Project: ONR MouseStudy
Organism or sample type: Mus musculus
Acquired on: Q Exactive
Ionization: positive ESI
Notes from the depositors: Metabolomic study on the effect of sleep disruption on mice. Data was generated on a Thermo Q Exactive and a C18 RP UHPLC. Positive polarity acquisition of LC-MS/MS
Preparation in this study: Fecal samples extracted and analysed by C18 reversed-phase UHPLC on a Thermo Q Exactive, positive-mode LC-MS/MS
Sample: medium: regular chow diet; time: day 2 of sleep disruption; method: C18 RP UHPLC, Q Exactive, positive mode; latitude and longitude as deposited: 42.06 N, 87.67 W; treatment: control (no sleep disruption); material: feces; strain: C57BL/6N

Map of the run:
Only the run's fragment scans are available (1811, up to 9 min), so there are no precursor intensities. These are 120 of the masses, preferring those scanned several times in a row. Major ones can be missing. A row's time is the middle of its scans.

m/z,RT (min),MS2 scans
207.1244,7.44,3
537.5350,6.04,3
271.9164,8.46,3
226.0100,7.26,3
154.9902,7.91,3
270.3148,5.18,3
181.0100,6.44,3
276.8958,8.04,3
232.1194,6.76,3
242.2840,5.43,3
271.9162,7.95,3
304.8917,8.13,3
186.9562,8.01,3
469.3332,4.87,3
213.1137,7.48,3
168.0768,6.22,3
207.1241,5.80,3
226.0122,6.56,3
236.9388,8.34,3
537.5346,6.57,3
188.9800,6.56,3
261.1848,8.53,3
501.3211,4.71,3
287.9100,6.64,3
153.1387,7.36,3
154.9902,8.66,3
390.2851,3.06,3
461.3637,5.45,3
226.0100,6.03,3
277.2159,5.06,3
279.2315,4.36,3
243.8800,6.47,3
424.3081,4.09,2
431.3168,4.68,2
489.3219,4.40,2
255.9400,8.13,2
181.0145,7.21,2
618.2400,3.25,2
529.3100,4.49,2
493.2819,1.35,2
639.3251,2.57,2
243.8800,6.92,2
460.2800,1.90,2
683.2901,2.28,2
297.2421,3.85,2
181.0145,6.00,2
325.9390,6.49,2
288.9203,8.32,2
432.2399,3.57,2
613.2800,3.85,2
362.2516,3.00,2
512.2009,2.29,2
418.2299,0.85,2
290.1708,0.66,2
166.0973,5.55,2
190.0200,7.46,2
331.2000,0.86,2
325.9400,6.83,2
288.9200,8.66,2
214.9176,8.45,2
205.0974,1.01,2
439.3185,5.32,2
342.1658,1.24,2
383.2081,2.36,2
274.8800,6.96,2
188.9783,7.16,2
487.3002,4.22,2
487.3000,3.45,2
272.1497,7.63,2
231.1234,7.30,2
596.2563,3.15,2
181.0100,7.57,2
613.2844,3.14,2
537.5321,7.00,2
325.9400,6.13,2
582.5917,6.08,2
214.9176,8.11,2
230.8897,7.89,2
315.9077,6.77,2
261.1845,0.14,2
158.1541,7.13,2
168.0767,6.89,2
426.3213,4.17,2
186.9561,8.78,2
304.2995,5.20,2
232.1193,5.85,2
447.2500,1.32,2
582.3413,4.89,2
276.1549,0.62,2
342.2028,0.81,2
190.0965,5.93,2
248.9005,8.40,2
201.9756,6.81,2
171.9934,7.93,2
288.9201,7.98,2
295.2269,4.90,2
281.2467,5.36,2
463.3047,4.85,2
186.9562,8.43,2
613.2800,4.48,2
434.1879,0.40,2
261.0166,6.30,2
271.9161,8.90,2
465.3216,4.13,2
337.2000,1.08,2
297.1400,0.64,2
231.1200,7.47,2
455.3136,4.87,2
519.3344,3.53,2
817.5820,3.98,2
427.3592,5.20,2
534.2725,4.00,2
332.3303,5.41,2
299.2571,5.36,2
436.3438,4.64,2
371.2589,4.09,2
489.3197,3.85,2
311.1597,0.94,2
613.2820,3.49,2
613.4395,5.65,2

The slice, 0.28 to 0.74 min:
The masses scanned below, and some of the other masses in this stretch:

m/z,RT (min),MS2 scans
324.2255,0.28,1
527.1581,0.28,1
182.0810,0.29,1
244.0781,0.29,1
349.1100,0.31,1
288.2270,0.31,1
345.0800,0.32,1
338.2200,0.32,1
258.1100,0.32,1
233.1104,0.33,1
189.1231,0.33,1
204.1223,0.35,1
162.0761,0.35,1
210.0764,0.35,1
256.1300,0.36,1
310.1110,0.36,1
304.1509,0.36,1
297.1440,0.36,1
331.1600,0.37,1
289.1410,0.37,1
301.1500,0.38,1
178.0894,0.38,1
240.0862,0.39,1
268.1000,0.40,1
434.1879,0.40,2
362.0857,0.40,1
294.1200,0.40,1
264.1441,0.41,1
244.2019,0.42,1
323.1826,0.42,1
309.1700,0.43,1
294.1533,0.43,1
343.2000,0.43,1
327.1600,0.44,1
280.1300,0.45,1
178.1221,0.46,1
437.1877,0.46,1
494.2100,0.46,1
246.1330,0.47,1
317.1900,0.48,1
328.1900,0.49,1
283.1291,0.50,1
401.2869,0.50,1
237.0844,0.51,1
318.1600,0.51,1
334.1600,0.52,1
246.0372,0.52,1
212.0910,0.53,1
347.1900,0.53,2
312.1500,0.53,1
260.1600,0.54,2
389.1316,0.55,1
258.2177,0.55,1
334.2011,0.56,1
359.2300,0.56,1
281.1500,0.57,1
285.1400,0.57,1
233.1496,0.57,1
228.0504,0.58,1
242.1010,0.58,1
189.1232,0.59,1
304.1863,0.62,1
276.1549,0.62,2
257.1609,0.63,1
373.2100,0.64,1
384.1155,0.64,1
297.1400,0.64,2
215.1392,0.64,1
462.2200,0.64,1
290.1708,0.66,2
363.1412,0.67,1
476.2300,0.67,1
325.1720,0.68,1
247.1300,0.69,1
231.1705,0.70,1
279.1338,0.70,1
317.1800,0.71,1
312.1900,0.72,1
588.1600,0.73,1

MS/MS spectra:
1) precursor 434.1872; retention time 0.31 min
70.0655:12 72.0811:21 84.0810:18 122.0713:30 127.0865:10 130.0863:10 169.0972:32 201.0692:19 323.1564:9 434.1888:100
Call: C17H32N5O4S2+; most likely C17H31N5O4S2 as [M+H]+. No structure assigned. This scan alone may not settle the call.
Peak formulas, by exact mass: 434.1888 = C17H32N5O4S2+ precursor | 323.1564 = C12H27N4O2S2+ (loss of C5H5NO2) | 169.0972 = C8H13N2O2+ | 130.0863 = C6H12NO2+ | 127.0865 = C6H11N2O+ | 122.0713 = C6H8N3+ | 84.0810 = C5H10N+ | 72.0811 = C4H10N+ | 70.0655 = C4H8N+

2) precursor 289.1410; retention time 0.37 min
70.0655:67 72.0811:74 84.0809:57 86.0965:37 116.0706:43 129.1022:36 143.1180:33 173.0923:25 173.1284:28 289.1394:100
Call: Best ion formula, uncertain: C12H21N2O6+. The call may need more than this one scan.
Peak formulas, by exact mass: 289.1394 = C12H21N2O6+ precursor | 173.1284 = C8H17N2O2+ (loss of C4H4O4) | 173.0923 = C7H13N2O3+ (loss of C5H8O3) | 143.1180 = C7H15N2O+ (loss of C5H6O5) | 129.1022 = C6H13N2O+ (loss of C6H8O5) | 116.0706 = C5H10NO2+ (loss of C7H11NO4) | 86.0965 = C5H12N+ | 84.0809 = C5H10N+ | 72.0811 = C4H10N+ | 70.0655 = C4H8N+

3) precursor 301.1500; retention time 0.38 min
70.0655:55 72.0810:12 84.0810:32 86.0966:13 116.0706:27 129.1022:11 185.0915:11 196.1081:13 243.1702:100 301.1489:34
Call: Best ion formula, uncertain: C12H21N4O5+. This ion alone may not settle the call.
Peak formulas, by exact mass: 301.1489 = C12H21N4O5+ precursor | 196.1081 = C9H14N3O2+ (loss of C3H7NO3) | 185.0915 = C8H13N2O3+ (loss of C4H8N2O2) | 129.1022 = C6H13N2O+ (loss of C6H8N2O4) | 116.0706 = C5H10NO2+ (loss of C7H11N3O3) | 86.0966 = C5H12N+ | 84.0810 = C5H10N+ | 72.0810 = C4H10N+ | 70.0655 = C4H8N+

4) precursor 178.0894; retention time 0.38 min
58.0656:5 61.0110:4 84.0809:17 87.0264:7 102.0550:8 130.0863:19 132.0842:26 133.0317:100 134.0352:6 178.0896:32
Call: C7H16NO2S+; most likely C7H15NO2S as [M+H]+. No structure assigned.
Ranked candidates for C7H15NO2S [M+H]+: 2-(dimethylamino)-4-methylsulfanylbutanoic acid, CSCCC(C(=O)O)N(C)C 0.35 | 2-(ethylamino)-4-methylsulfanylbutanoic acid, CCNC(CCSC)C(=O)O 0.06 | none of these 0.59
Peak formulas, by exact mass: 178.0896 = C7H16NO2S+ precursor | 133.0317 = C5H9O2S+ (loss of C2H7N) | 132.0842 = C6H14NS+ (loss of CH2O2) | 130.0863 = C6H12NO2+ (loss of CH4S) | 102.0550 = C4H8NO2+ (loss of C3H8S) | 87.0264 = C4H7S+ (loss of C3H9NO2) | 84.0809 = C5H10N+ (loss of C2H6O2S) | 61.0110 = C2H5S+ (loss of C5H11NO2) | 58.0656 = C3H8N+ (loss of C4H8O2S)

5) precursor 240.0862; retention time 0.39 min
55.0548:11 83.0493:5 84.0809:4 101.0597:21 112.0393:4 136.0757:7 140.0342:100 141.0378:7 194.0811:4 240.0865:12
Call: C11H14NO5+; most likely C11H13NO5 as [M+H]+. No structure assigned. Class: Pyridines and derivatives.
Peak formulas, by exact mass: 240.0865 = C11H14NO5+ precursor | 194.0811 = C10H12NO3+ (loss of CH2O2) | 140.0342 = C6H6NO3+ (loss of C5H8O2) | 136.0757 = C8H10NO+ (loss of C3H4O4) | 112.0393 = C5H6NO2+ (loss of C6H8O3) | 101.0597 = C5H9O2+ (loss of C6H5NO3) | 84.0809 = C5H10N+ (loss of C6H4O5) | 83.0493 = C5H7O+ (loss of C6H7NO4) | 55.0548 = C4H7+ (loss of C7H7NO5)

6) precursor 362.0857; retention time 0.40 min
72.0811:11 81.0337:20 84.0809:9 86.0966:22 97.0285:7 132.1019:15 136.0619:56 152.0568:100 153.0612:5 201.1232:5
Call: Best ion formula, uncertain: C11H17N5O7P+.
Peak formulas, by exact mass: 201.1232 = C9H17N2O3+ (loss of C2N3O4P) | 152.0568 = C5H6N5O+ | 136.0619 = C5H6N5+ | 132.1019 = C6H14NO2+ | 97.0285 = C5H5O2+ | 86.0966 = C5H12N+ | 84.0809 = C5H10N+ | 81.0337 = C5H5O+ | 72.0811 = C4H10N+

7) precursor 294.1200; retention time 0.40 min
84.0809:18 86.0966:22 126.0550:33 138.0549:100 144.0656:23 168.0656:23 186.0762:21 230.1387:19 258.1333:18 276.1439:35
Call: Tentatively N-Acetylmuramic Acid, CC(=O)NC1C(O)OC(CO)C(O)C1OC(C)C(=O)O (C11H19NO8, [M+H]+).
Ranked candidates for C11H19NO8 [M+H]+: N-Acetylmuramic Acid, CC(=O)NC1C(O)OC(CO)C(O)C1OC(C)C(=O)O 0.68 | none of these 0.32
Peak formulas, by exact mass: 186.0762 = C8H12NO4+ (loss of C3H8O4) | 168.0656 = C8H10NO3+ | 144.0656 = C6H10NO3+ (loss of C5H10O5) | 138.0549 = C7H8NO2+ | 126.0550 = C6H8NO2+ (loss of C5H12O6) | 86.0966 = C5H12N+ | 84.0809 = C5H10N+

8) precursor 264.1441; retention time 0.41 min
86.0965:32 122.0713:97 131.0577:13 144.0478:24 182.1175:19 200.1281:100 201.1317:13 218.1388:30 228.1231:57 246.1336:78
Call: C11H22NO6+; most likely C11H21NO6 as [M+H]+. No structure assigned. Class: Carboxylic acids and derivatives.
Ranked candidates for C11H21NO6 [M+H]+: CC(C)CC(NCC(=O)C(O)C(O)CO)C(=O)O 0.19 | CC(C)CC(NCC1(O)OCC(O)C1O)C(=O)O (in silico) 0.06 | none of these 0.75
Peak formulas, by exact mass: 246.1336 = C11H20NO5+ (loss of H2O) | 228.1231 = C11H18NO4+ (loss of 2 H2O) | 218.1388 = C10H20NO4+ (loss of CH2O2) | 200.1281 = C10H18NO3+ (loss of CH2O2 + H2O) | 182.1175 = C10H16NO2+ | 86.0965 = C5H12N+ (loss of C6H10O6)

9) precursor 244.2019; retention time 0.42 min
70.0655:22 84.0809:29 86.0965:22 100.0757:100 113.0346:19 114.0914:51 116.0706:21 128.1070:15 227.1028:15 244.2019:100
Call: Ion formula C12H26N3O2+; adduct and structure open.
Peak formulas, by exact mass: 244.2019 = C12H26N3O2+ precursor | 128.1070 = C7H14NO+ (loss of C5H12N2O) | 116.0706 = C5H10NO2+ (loss of C7H16N2) | 114.0914 = C6H12NO+ (loss of C6H14N2O) | 113.0346 = C4H5N2O2+ | 100.0757 = C5H10NO+ (loss of C7H16N2O) | 86.0965 = C5H12N+ (loss of C7H14N2O2) | 84.0809 = C5H10N+ (loss of C7H16N2O2) | 70.0655 = C4H8N+ (loss of C8H18N2O2)

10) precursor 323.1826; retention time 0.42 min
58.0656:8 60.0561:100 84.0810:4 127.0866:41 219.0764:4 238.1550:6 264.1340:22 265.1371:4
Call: Best ion formula, uncertain: C14H23N6O3+.
Peak formulas, by exact mass: 264.1340 = C13H18N3O3+ (loss of CH5N3) | 238.1550 = C12H20N3O2+ (loss of C2H3N3O) | 127.0866 = C6H11N2O+ (loss of C8H12N4O2) | 58.0656 = C3H8N+

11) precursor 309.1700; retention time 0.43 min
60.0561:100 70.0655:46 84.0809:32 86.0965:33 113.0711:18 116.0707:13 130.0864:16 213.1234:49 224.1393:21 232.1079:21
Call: Small ions: 116.0707 C5H10NO2+, 113.0711 C5H9N2O+, 86.0965 C5H12N+, 84.0809 C5H10N+, 70.0655 C4H8N+. Commonly read as 86.0965 (leucine or isoleucine immonium), 84.0809 (lysine or pipecolate immonium), 70.0655 (proline immonium), though other structures fit.

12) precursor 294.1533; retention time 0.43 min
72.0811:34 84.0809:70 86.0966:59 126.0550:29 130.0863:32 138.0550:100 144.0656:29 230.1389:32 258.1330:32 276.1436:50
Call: C12H24NO7+; most likely C12H23NO7 as [M+H]+. No structure assigned.
Peak formulas, by exact mass: 276.1436 = C12H22NO6+ (loss of H2O) | 258.1330 = C12H20NO5+ (loss of 2 H2O) | 230.1389 = C11H20NO4+ (loss of CH2O2 + H2O) | 144.0656 = C6H10NO3+ (loss of C6H14O4) | 138.0550 = C7H8NO2+ | 130.0863 = C6H12NO2+ (loss of C6H12O5) | 126.0550 = C6H8NO2+ | 86.0966 = C5H12N+ | 84.0809 = C5H10N+ | 72.0811 = C4H10N+

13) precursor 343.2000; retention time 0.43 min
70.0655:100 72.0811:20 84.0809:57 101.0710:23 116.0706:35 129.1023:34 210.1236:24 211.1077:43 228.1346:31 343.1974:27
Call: C15H27N4O5+; most likely C15H26N4O5 as [M+H]+. No structure assigned.
Peak formulas, by exact mass: 343.1974 = C15H27N4O5+ precursor | 228.1346 = C10H18N3O3+ (loss of C5H9NO2) | 211.1077 = C10H15N2O3+ (loss of C5H12N2O2) | 210.1236 = C10H16N3O2+ (loss of C5H11NO3) | 129.1023 = C6H13N2O+ | 116.0706 = C5H10NO2+ | 101.0710 = C4H9N2O+ | 84.0809 = C5H10N+ | 72.0811 = C4H10N+ | 70.0655 = C4H8N+

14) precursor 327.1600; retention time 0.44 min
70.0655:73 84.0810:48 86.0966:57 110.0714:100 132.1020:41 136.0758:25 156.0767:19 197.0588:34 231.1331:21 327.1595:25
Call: Small ions: 86.0966 C5H12N+, 84.0810 C5H10N+, 70.0655 C4H8N+. Commonly read as 86.0966 (leucine or isoleucine immonium), 84.0810 (lysine or pipecolate immonium), 70.0655 (proline immonium), though other structures fit.

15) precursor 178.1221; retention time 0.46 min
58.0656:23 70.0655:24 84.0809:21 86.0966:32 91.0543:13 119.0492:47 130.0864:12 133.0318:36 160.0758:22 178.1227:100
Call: C11H16NO+; most likely C11H15NO as [M+H]+. No structure assigned.
Peak formulas, by exact mass: 178.1227 = C11H16NO+ precursor | 119.0492 = C8H7O+ (loss of C3H9N) | 91.0543 = C7H7+ (loss of C4H9NO) | 86.0966 = C5H12N+ (loss of C6H4O) | 84.0809 = C5H10N+ (loss of C6H6O) | 70.0655 = C4H8N+ (loss of C7H8O) | 58.0656 = C3H8N+ (loss of C8H8O)

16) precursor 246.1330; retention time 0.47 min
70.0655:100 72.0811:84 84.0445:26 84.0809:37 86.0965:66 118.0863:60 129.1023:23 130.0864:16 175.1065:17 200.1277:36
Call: Comes out with scan 8, and the two masses fit one molecule, C11H21NO6, as [M+H]+ there and [M+H-H2O]+ here. That would make the ion C11H20NO5+.
Peak formulas, by exact mass: 200.1277 = C10H18NO3+ (loss of CH2O2) | 130.0864 = C6H12NO2+ (loss of C5H8O3) | 118.0863 = C5H12NO2+ (loss of C6H8O3) | 86.0965 = C5H12N+ (loss of C6H8O5) | 84.0809 = C5H10N+ (loss of C6H10O5) | 84.0445 = C4H6NO+ (loss of C7H14O4) | 72.0811 = C4H10N+ (loss of C7H10O5) | 70.0655 = C4H8N+ (loss of C7H12O5)

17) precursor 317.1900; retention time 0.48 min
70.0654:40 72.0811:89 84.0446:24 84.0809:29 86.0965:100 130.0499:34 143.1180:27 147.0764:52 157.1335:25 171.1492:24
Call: Small ions: 130.0499 C5H8NO3+, 86.0965 C5H12N+, 84.0809 C5H10N+, 84.0446 C4H6NO+, 72.0811 C4H10N+, 70.0654 C4H8N+. Commonly read as 86.0965 (leucine or isoleucine immonium), 84.0809 (lysine or pipecolate immonium), 84.0446 (glutamate or glutamine fragment), though other structures fit. Candidate ion formulas, none certain: C15H29N2O3S+ 0.30.

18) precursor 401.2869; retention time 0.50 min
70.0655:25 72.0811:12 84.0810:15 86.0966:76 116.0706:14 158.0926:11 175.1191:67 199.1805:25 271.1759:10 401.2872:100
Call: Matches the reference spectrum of leucylisoleucylarginine. Formula C18H36N6O4, ion [M+H]+, structure CC(CC)C(NC(=O)C(N)CC(C)C)C(=O)NC(CCCN=C(N)N)C(=O)O. The spectrum does not separate it from leucylleucylarginine (CC(C)CC(N)C(=O)NC(CC(C)C)C(=O)NC(CCCN=C(N)N)C(=O)O).
Peak formulas, by exact mass: 401.2872 = C18H37N6O4+ precursor | 271.1759 = C12H23N4O3+ (loss of C6H14N2O) | 199.1805 = C11H23N2O+ | 175.1191 = C6H15N4O2+ | 158.0926 = C6H12N3O2+ | 116.0706 = C5H10NO2+ | 86.0966 = C5H12N+ | 84.0810 = C5H10N+ | 72.0811 = C4H10N+ | 70.0655 = C4H8N+

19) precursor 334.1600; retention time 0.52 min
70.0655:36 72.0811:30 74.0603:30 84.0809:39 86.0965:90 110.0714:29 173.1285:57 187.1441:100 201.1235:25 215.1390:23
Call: C13H24N3O7+; most likely C13H23N3O7 as [M+H]+. No structure assigned.
Peak formulas, by exact mass: 215.1390 = C10H19N2O3+ (loss of C3H5NO4) | 201.1235 = C9H17N2O3+ (loss of C4H7NO4) | 187.1441 = C9H19N2O2+ (loss of C4H5NO5) | 173.1285 = C8H17N2O2+ (loss of C5H7NO5) | 110.0714 = C5H8N3+ | 86.0965 = C5H12N+ | 84.0809 = C5H10N+ | 74.0603 = C3H8NO+ | 72.0811 = C4H10N+ | 70.0655 = C4H8N+

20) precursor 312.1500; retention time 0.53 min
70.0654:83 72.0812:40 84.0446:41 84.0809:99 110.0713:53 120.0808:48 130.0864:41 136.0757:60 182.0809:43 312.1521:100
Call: Small ions: 120.0808 C8H10N+, 84.0809 C5H10N+, 84.0446 C4H6NO+, 72.0812 C4H10N+, 70.0654 C4H8N+. Commonly read as 120.0808 (phenylalanine immonium), 84.0809 (lysine or pipecolate immonium), 84.0446 (glutamate or glutamine fragment), though other structures fit.

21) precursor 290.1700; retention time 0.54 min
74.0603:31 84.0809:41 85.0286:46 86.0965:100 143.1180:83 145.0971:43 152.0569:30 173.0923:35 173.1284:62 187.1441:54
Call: C12H24N3O5+; most likely C12H23N3O5 as [M+H]+. No structure assigned.
Ranked candidates for C12H23N3O5 [M+H]+: Gly-Leu-Thr, CC(C)CC(NC(=O)CN)C(=O)NC(C(=O)O)C(C)O 0.09 | Leu-Gly-Thr, CC(C)CC(N)C(=O)NCC(=O)NC(C(=O)O)C(C)O 0.04 | none of these 0.87
Peak formulas, by exact mass: 187.1441 = C9H19N2O2+ (loss of C3H5NO3) | 173.1284 = C8H17N2O2+ (loss of C4H7NO3) | 173.0923 = C7H13N2O3+ (loss of C5H11NO2) | 152.0569 = C7H8N2O2+• | 145.0971 = C6H13N2O2+ (loss of C6H11NO3) | 143.1180 = C7H15N2O+ (loss of C5H9NO4) | 86.0965 = C5H12N+ | 85.0286 = C4H5O2+ | 84.0809 = C5H10N+ | 74.0603 = C3H8NO+

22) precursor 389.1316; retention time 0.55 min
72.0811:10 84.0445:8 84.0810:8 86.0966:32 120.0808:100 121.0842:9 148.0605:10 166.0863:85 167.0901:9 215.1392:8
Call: Small ions: 120.0808 C8H10N+, 86.0966 C5H12N+, 84.0810 C5H10N+, 84.0445 C4H6NO+, 72.0811 C4H10N+. Commonly read as 120.0808 (phenylalanine immonium), 86.0966 (leucine or isoleucine immonium), though other structures fit.

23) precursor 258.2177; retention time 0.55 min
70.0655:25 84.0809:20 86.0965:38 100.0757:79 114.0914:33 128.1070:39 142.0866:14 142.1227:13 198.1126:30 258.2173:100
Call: C13H28N3O2+; most likely C13H27N3O2 as [M+H]+. No structure assigned.
Peak formulas, by exact mass: 258.2173 = C13H28N3O2+ precursor | 142.1227 = C8H16NO+ (loss of C5H12N2O) | 142.0866 = C7H12NO2+ (loss of C6H16N2) | 128.1070 = C7H14NO+ (loss of C6H14N2O) | 114.0914 = C6H12NO+ (loss of C7H16N2O) | 100.0757 = C5H10NO+ (loss of C8H18N2O) | 86.0965 = C5H12N+ (loss of C8H16N2O2) | 84.0809 = C5H10N+ (loss of C8H18N2O2) | 70.0655 = C4H8N+ (loss of C9H20N2O2)

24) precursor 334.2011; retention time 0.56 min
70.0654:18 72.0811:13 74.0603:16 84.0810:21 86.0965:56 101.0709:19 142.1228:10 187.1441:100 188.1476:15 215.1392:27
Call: Small ions: 101.0709 C4H9N2O+, 86.0965 C5H12N+, 84.0810 C5H10N+, 74.0603 C3H8NO+, 72.0811 C4H10N+, 70.0654 C4H8N+. Commonly read as 86.0965 (leucine or isoleucine immonium), 84.0810 (lysine or pipecolate immonium), 70.0654 (proline immonium), though other structures fit.

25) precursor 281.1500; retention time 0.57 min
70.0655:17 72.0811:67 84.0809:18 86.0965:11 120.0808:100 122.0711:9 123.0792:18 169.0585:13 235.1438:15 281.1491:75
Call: C14H21N2O4+; most likely C14H20N2O4 as [M+H]+. No structure assigned.
Ranked candidates for C14H20N2O4 [M+H]+: Val-Tyr, CC(C)C(N)C(=O)NC(Cc1ccc(O)cc1)C(=O)O 0.17 | Tyrosyl-Valine, CC(C)C(NC(=O)C(N)Cc1ccc(O)cc1)C(=O)O 0.04 | none of these 0.79
Peak formulas, by exact mass: 281.1491 = C14H21N2O4+ precursor | 235.1438 = C13H19N2O2+ (loss of CH2O2) | 120.0808 = C8H10N+ (loss of C6H11NO4) | 86.0965 = C5H12N+ (loss of C9H9NO4) | 84.0809 = C5H10N+ (loss of C9H11NO4) | 72.0811 = C4H10N+ | 70.0655 = C4H8N+

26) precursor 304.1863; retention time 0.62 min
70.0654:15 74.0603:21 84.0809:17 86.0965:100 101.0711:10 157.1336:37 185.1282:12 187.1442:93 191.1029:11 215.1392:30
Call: C13H26N3O5+; most likely C13H25N3O5 as [M+H]+. No structure assigned. Class: Polypeptides.
Ranked candidates for C13H25N3O5 [M+H]+: Ile-Ala-Thr, CCC(C)C(N)C(=O)NC(C)C(=O)NC(C(=O)O)C(C)O 0.24 | Leu-Ala-Thr, CC(C)CC(N)C(=O)NC(C)C(=O)NC(C(=O)O)C(C)O 0.06 | none of these 0.70
Peak formulas, by exact mass: 215.1392 = C10H19N2O3+ (loss of C3H7NO2) | 191.1029 = C7H15N2O4+ (loss of C6H11NO) | 187.1442 = C9H19N2O2+ (loss of C4H7NO3) | 185.1282 = C9H17N2O2+ (loss of C4H9NO3) | 157.1336 = C8H17N2O+ (loss of C5H9NO4) | 101.0711 = C4H9N2O+ | 86.0965 = C5H12N+ | 84.0809 = C5H10N+ | 74.0603 = C3H8NO+ | 70.0654 = C4H8N+

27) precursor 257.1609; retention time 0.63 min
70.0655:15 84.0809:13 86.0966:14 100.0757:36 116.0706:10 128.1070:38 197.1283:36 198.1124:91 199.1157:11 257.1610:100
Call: C11H21N4O3+; most likely C11H20N4O3 as [M+H]+. No structure assigned. Class: Carboxylic acids and derivatives.
Ranked candidates for C11H20N4O3 [M+H]+: N=C(N)NCCCCC(=O)N1CCCC1C(=O)O (in silico) 0.15 | none of these 0.85
Peak formulas, by exact mass: 257.1610 = C11H21N4O3+ precursor | 198.1124 = C10H16NO3+ (loss of CH5N3) | 197.1283 = C10H17N2O2+ (loss of CH4N2O) | 128.1070 = C7H14NO+ (loss of C4H7N3O2) | 116.0706 = C5H10NO2+ (loss of C6H11N3O) | 100.0757 = C5H10NO+ (loss of C6H11N3O2) | 86.0966 = C5H12N+ (loss of C6H9N3O3) | 84.0809 = C5H10N+ (loss of C6H11N3O3) | 70.0655 = C4H8N+ (loss of C7H13N3O3)

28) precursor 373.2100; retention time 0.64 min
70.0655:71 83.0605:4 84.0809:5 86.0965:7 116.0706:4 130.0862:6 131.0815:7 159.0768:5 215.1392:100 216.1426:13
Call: C16H29N4O6+; most likely C16H28N4O6 as [M+H]+. No structure assigned. Class: Polypeptides.
Ranked candidates for C16H28N4O6 [M+H]+: CC(NC(=O)C(N)CO)C(=O)N1CCCC1C(=O)NC(C(=O)O)C(C)C (in silico) 0.06 | CC(N)C(=O)NC(CO)C(=O)N1CCCC1C(=O)NC(C(=O)O)C(C)C (in silico) 0.06 | none of these 0.88
Peak formulas, by exact mass: 215.1392 = C10H19N2O3+ (loss of C6H10N2O3) | 159.0768 = C6H11N2O3+ | 131.0815 = C5H11N2O2+ | 130.0862 = C6H12NO2+ | 116.0706 = C5H10NO2+ | 86.0965 = C5H12N+ | 84.0809 = C5H10N+ | 70.0655 = C4H8N+

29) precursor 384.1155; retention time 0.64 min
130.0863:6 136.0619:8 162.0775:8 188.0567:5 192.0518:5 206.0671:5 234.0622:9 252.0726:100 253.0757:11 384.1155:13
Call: C14H17N5O8, seen as [M+H]+. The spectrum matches S-N6-succinyladenosine, n1cn(C2OC(CO)C(O)C2O)c2ncnc(NC(CC(=O)O)C(=O)O)c12 (MSI level 2).
Peak formulas, by exact mass: 384.1155 = C14H18N5O8+ precursor | 252.0726 = C9H10N5O4+ from *n1cnc2c(NC(CC(=O)O)C(=O)O)ncnc21 | 162.0775 = C7H8N5+ | 136.0619 = C5H6N5+ protonated adenine

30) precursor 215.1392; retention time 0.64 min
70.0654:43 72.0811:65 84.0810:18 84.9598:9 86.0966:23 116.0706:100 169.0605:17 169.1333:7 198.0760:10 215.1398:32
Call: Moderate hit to Valylproline, CC(C)C(N)C(=O)N1CCCC1C(=O)O; C10H18N2O3 as [M+H]+. The formula is firmer than the structure.
Peak formulas, by exact mass: 215.1398 = C10H19N2O3+ precursor | 116.0706 = C5H10NO2+ (loss of C5H9NO) | 86.0966 = C5H12N+ (loss of C5H7NO3) | 84.0810 = C5H10N+ (loss of C5H9NO3) | 72.0811 = C4H10N+ (loss of C6H9NO3) | 70.0654 = C4H8N+ (loss of C6H11NO3)

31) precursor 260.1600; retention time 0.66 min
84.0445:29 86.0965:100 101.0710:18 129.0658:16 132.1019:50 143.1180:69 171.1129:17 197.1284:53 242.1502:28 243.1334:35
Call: C11H22N3O4+; most likely C11H21N3O4 as [M+H]+. No structure assigned. Class: Carboxylic acids and derivatives.
Ranked candidates for C11H21N3O4 [M+H]+: Gln-Ile, CCC(C)C(NC(=O)C(N)CCC(N)=O)C(=O)O 0.13 | Gln-Leu, CC(C)CC(NC(=O)C(N)CCC(N)=O)C(=O)O 0.04 | none of these 0.83
Peak formulas, by exact mass: 243.1334 = C11H19N2O4+ (loss of NH3) | 242.1502 = C11H20N3O3+ (loss of H2O) | 197.1284 = C10H17N2O2+ (loss of CH5NO2) | 171.1129 = C8H15N2O2+ (loss of C3H7NO2) | 143.1180 = C7H15N2O+ (loss of C4H7NO3) | 132.1019 = C6H14NO2+ (loss of C5H8N2O2) | 129.0658 = C5H9N2O2+ (loss of C6H13NO2) | 101.0710 = C4H9N2O+ (loss of C7H13NO3) | 86.0965 = C5H12N+ (loss of C6H10N2O4) | 84.0445 = C4H6NO+ (loss of C7H16N2O3)

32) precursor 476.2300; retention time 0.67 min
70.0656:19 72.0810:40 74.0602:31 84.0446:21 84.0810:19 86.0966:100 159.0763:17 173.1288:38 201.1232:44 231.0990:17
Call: Small ions: 159.0763 C6H11N2O3+, 86.0966 C5H12N+, 84.0810 C5H10N+, 84.0446 C4H6NO+, 74.0602 C3H8NO+, 72.0810 C4H10N+, 70.0656 C4H8N+. Commonly read as 86.0966 (leucine or isoleucine immonium), 84.0810 (lysine or pipecolate immonium), 84.0446 (glutamate or glutamine fragment), though other structures fit.

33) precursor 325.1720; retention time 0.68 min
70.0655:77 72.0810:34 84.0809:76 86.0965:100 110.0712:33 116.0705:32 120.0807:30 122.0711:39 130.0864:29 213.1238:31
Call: Small ions: 120.0807 C8H10N+, 116.0705 C5H10NO2+, 86.0965 C5H12N+, 84.0809 C5H10N+, 72.0810 C4H10N+, 70.0655 C4H8N+. Commonly read as 120.0807 (phenylalanine immonium), 86.0965 (leucine or isoleucine immonium), 84.0809 (lysine or pipecolate immonium), though other structures fit.

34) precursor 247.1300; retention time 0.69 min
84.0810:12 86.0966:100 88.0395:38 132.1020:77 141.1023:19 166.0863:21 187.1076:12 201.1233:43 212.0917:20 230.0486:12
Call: Level 2: aspartylleucine | C10H18N2O5 | [M+H]+ | CC(C)CC(NC(=O)C(N)CC(=O)O)C(=O)O Isomers are not excluded.
Peak formulas, by exact mass: 212.0917 = C10H14NO4+ (loss of H2O + NH3) | 201.1233 = C9H17N2O3+ (loss of CH2O2) | 187.1076 = C8H15N2O3+ (loss of C2H4O2) | 166.0863 = C9H12NO2+ | 141.1023 = C7H13N2O+ (loss of C3H6O4) | 132.1020 = C6H14NO2+ (loss of C4H5NO3) | 88.0395 = C3H6NO2+ (loss of C7H13NO3) | 86.0966 = C5H12N+ (loss of C5H7NO5) | 84.0810 = C5H10N+ (loss of C5H9NO5)

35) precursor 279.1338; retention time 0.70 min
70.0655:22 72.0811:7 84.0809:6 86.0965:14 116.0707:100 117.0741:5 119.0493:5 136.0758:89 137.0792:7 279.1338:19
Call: Putatively tyrosyl-proline (C14H18N2O4, [M+H]+): NC(Cc1ccc(O)cc1)C(=O)N1CCCC1C(=O)O.
Peak formulas, by exact mass: 279.1338 = C14H19N2O4+ precursor | 136.0758 = C8H10NO+ tyrosine immonium | 119.0493 = C8H7O+ (loss of C6H12N2O3) | 116.0707 = C5H10NO2+ from *N1CCCC1C(=O)O | 86.0965 = C5H12N+ (loss of C9H7NO4) | 84.0809 = C5H10N+ (loss of C9H9NO4) | 72.0811 = C4H10N+ | 70.0655 = C4H8N+ pyrrolinium (proline/pyrrolidine immonium)

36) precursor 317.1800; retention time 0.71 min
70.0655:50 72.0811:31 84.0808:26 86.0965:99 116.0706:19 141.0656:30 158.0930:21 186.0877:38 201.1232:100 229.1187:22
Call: C13H25N4O5+; most likely C13H24N4O5 as [M+H]+. No structure assigned.
Peak formulas, by exact mass: 229.1187 = C10H17N2O4+ (loss of C3H8N2O) | 201.1232 = C9H17N2O3+ (loss of C4H8N2O2) | 186.0877 = C7H12N3O3+ (loss of C6H13NO2) | 158.0930 = C6H12N3O2+ (loss of C7H13NO3) | 141.0656 = C6H9N2O2+ (loss of C7H16N2O3) | 116.0706 = C5H10NO2+ | 86.0965 = C5H12N+ | 84.0808 = C5H10N+ | 72.0811 = C4H10N+ | 70.0655 = C4H8N+

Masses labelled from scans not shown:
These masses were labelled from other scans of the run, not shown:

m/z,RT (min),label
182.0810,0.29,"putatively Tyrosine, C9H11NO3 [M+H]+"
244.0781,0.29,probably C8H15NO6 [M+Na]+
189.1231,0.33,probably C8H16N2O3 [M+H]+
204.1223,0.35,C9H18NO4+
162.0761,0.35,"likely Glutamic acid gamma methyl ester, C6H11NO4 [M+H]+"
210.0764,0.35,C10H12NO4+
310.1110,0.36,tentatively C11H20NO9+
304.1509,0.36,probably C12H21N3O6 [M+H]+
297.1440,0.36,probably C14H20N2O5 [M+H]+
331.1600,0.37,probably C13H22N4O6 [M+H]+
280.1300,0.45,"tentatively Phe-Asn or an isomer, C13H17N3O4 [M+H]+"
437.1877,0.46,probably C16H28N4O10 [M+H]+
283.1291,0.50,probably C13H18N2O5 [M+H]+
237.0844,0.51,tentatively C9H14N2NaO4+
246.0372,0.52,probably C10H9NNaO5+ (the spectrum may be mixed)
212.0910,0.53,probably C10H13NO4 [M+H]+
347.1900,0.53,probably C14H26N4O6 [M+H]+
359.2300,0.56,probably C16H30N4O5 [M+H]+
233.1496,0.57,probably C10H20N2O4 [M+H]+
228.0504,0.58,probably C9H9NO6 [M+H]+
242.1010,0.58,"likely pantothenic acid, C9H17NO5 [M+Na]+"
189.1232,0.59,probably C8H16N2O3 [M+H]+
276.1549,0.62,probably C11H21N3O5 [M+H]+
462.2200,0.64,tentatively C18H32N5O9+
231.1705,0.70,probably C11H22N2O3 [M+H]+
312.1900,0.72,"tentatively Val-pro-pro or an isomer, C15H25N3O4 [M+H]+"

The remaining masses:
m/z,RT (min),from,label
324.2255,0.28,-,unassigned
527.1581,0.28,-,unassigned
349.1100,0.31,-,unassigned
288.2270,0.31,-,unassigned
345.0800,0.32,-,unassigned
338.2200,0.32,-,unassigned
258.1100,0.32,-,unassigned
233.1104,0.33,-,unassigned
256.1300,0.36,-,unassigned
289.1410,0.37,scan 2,tentatively C12H21N2O6+
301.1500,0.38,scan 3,tentatively C12H21N4O5+
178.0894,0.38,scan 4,probably C7H15NO2S [M+H]+
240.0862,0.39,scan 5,probably C11H13NO5 [M+H]+
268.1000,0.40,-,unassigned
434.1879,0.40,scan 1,probably C17H31N5O4S2 [M+H]+
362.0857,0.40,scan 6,tentatively C11H17N5O7P+
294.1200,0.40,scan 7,"tentatively N-Acetylmuramic Acid, C11H19NO8 [M+H]+"
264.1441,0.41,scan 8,probably C11H21NO6 [M+H]+
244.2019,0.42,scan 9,C12H26N3O2+
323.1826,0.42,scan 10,tentatively C14H23N6O3+
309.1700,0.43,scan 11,unassigned
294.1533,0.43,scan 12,probably C12H23NO7 [M+H]+
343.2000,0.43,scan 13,probably C15H26N4O5 [M+H]+
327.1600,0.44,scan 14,unassigned
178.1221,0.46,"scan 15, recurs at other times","probably C11H15NO [M+H]+ (perhaps background, or a peak's tail)"
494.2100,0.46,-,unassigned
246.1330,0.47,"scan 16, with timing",probably [M+H-H2O]+ of the molecule that gives 264.1441 (C11H21NO6)
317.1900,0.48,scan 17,unassigned
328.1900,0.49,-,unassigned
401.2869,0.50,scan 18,"putatively leucylisoleucylarginine or an isomer, C18H36N6O4 [M+H]+"
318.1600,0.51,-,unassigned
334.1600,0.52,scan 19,probably C13H23N3O7 [M+H]+
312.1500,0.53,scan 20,unassigned
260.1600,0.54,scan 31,probably C11H21N3O4 [M+H]+
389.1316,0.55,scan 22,unassigned
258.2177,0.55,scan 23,probably C13H27N3O2 [M+H]+
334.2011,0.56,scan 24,unassigned
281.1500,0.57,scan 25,probably C14H20N2O4 [M+H]+
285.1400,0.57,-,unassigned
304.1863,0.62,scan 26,probably C13H25N3O5 [M+H]+
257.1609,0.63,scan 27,probably C11H20N4O3 [M+H]+
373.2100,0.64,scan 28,probably C16H28N4O6 [M+H]+
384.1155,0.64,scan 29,"putatively S-N6-succinyladenosine, C14H17N5O8 [M+H]+"
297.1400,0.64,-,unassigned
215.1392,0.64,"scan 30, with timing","tentatively Valylproline or an isomer, C10H18N2O3 [M+H]+, though it may just be [M+H-H2O]+ of the molecule that gives 233.1496 (C10H20N2O4)"
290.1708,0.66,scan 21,probably C12H23N3O5 [M+H]+
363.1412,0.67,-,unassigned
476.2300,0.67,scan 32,unassigned
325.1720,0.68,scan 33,unassigned
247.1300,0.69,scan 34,"putatively aspartylleucine or an isomer, C10H18N2O5 [M+H]+"
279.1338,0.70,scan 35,"putatively tyrosyl-proline, C14H18N2O4 [M+H]+"
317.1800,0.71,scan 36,probably C13H24N4O5 [M+H]+
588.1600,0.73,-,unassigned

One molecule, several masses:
- At 0.41 min, 2 masses probably come from one molecule, C11H21NO6: 264.1441 [M+H]+ and 246.1330 [M+H-H2O]+.